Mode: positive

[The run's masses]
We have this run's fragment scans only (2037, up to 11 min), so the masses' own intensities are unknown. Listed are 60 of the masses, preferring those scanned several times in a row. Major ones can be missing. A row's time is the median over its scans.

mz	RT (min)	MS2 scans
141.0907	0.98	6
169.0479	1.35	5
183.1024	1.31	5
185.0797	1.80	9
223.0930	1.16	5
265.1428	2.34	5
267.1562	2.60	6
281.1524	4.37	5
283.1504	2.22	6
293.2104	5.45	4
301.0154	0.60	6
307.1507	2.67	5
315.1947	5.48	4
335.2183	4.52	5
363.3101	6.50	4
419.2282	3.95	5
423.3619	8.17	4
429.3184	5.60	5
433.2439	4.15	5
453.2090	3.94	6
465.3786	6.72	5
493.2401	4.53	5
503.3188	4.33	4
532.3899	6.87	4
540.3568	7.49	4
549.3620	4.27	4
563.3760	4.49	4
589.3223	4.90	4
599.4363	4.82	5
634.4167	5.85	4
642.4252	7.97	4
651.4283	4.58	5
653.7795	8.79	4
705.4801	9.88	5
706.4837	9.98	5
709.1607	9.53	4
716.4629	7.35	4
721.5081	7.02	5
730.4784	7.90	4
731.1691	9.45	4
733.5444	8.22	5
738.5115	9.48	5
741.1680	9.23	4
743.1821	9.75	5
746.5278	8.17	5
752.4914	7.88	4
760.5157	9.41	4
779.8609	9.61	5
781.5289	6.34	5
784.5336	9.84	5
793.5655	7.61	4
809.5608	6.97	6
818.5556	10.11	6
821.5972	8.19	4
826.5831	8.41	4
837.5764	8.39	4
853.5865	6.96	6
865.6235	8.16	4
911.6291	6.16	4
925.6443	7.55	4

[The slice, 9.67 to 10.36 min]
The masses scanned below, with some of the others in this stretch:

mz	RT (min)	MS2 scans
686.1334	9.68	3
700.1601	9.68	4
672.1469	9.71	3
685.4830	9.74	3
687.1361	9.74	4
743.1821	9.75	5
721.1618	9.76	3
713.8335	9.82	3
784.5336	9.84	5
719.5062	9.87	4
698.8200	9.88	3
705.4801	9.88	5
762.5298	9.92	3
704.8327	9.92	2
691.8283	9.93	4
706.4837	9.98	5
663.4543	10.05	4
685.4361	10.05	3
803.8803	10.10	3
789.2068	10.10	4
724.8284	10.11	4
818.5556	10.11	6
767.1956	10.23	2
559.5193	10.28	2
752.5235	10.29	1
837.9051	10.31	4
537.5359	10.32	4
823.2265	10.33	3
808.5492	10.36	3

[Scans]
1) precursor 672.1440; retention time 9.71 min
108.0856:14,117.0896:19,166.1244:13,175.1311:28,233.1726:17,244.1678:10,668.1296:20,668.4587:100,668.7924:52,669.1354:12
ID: No confident match or formula.

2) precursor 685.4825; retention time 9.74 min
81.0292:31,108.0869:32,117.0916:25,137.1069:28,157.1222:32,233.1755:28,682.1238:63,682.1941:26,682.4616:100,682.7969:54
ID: By mass alone: 157.1222 C9H17O2+, 137.1069 C8H13N2+.

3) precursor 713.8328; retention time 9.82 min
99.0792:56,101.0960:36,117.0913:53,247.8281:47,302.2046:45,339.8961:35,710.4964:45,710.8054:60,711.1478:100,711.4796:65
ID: By mass alone: 117.0913 C6H13O2+, 101.0960 C6H13O+.

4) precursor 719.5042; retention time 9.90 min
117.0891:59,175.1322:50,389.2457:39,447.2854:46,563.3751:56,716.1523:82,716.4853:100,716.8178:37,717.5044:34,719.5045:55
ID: No confident match or formula.

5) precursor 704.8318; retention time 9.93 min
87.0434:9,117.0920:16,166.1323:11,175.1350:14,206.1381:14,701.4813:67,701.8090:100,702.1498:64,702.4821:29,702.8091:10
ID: By mass alone: 87.0434 C4H7O2+.

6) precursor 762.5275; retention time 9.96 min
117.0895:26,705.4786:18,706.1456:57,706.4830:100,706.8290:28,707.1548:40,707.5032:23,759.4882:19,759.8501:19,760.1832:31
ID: Best ion formula, uncertain: C40H77NO10P+. A better scan would help confirm this.

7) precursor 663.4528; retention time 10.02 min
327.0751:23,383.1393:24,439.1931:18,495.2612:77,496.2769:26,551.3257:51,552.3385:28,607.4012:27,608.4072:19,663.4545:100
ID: Composition C42H64O4P+; not identified further.

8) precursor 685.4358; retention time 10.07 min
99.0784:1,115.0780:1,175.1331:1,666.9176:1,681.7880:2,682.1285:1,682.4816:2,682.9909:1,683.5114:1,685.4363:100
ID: Composition C42H63NaO4P+; not identified further. Another ion of the same compound would help confirm this.

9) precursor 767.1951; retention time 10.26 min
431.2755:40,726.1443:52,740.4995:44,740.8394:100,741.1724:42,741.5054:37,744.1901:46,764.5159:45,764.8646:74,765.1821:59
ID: No annotation.

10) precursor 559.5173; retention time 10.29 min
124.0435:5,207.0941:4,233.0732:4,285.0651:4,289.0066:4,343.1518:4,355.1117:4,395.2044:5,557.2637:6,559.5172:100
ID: Best ion formula, uncertain: C34H68N2NaO2+. Another ion of the same compound would help confirm this.

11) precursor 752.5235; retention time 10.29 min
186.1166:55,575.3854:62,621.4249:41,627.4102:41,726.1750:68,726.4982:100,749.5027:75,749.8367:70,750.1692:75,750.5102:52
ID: Best ion formula, uncertain: C42H75NO8P+. A better scan would help confirm this.

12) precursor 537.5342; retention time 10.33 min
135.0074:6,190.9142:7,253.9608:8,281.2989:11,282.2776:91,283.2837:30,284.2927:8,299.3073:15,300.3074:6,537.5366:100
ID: Best ion formula, uncertain: C34H69N2O2+.
Peak assignments: 537.5366 C34H69N2O2+ (precursor) | 282.2776 C18H36NO+
Possible structures for C34H68N2O2 [M+H]+ (probability): 0.31 N-[2-(hexadecanoylamino)ethyl]hexadecanamide, CCCCCCCCCCCCCCCC(=O)NCCNC(=O)CCCCCCCCCCCCCCC | 0.03 2-hexyl-N-[2-(2-hexyldecanoylamino)ethyl]decanamide, CCCCCCCCC(CCCCCC)C(=O)NCCNC(=O)C(CCCCCC)CCCCCCCC | 0.66 none of these

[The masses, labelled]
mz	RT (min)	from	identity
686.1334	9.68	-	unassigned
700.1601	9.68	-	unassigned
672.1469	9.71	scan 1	unassigned
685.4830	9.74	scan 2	unassigned
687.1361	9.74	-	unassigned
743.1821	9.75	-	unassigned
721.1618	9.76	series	likely an ethoxylated polymer, in a series 44.026 Da apart in neutral mass
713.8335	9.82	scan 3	unassigned
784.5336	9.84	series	likely an ethoxylated polymer, in a series 44.026 Da apart in neutral mass
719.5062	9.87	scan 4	unassigned
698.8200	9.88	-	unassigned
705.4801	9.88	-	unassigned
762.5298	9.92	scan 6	tentatively C40H77NO10P+
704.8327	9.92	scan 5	unassigned
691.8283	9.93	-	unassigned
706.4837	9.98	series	likely an ethoxylated polymer, in a series 44.026 Da apart in neutral mass
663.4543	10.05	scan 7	probably C42H64O4P+
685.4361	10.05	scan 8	probably C42H63NaO4P+
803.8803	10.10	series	likely an ethoxylated polymer, in a series 44.026 Da apart in neutral mass
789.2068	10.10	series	likely an ethoxylated polymer, in a series 44.026 Da apart in neutral mass
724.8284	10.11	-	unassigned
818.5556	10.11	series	likely an ethoxylated polymer, in a series 44.026 Da apart in neutral mass
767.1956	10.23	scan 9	unassigned
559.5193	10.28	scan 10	tentatively C34H68N2NaO2+
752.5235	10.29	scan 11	tentatively C42H75NO8P+
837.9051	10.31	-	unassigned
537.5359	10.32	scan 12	tentatively C34H69N2O2+
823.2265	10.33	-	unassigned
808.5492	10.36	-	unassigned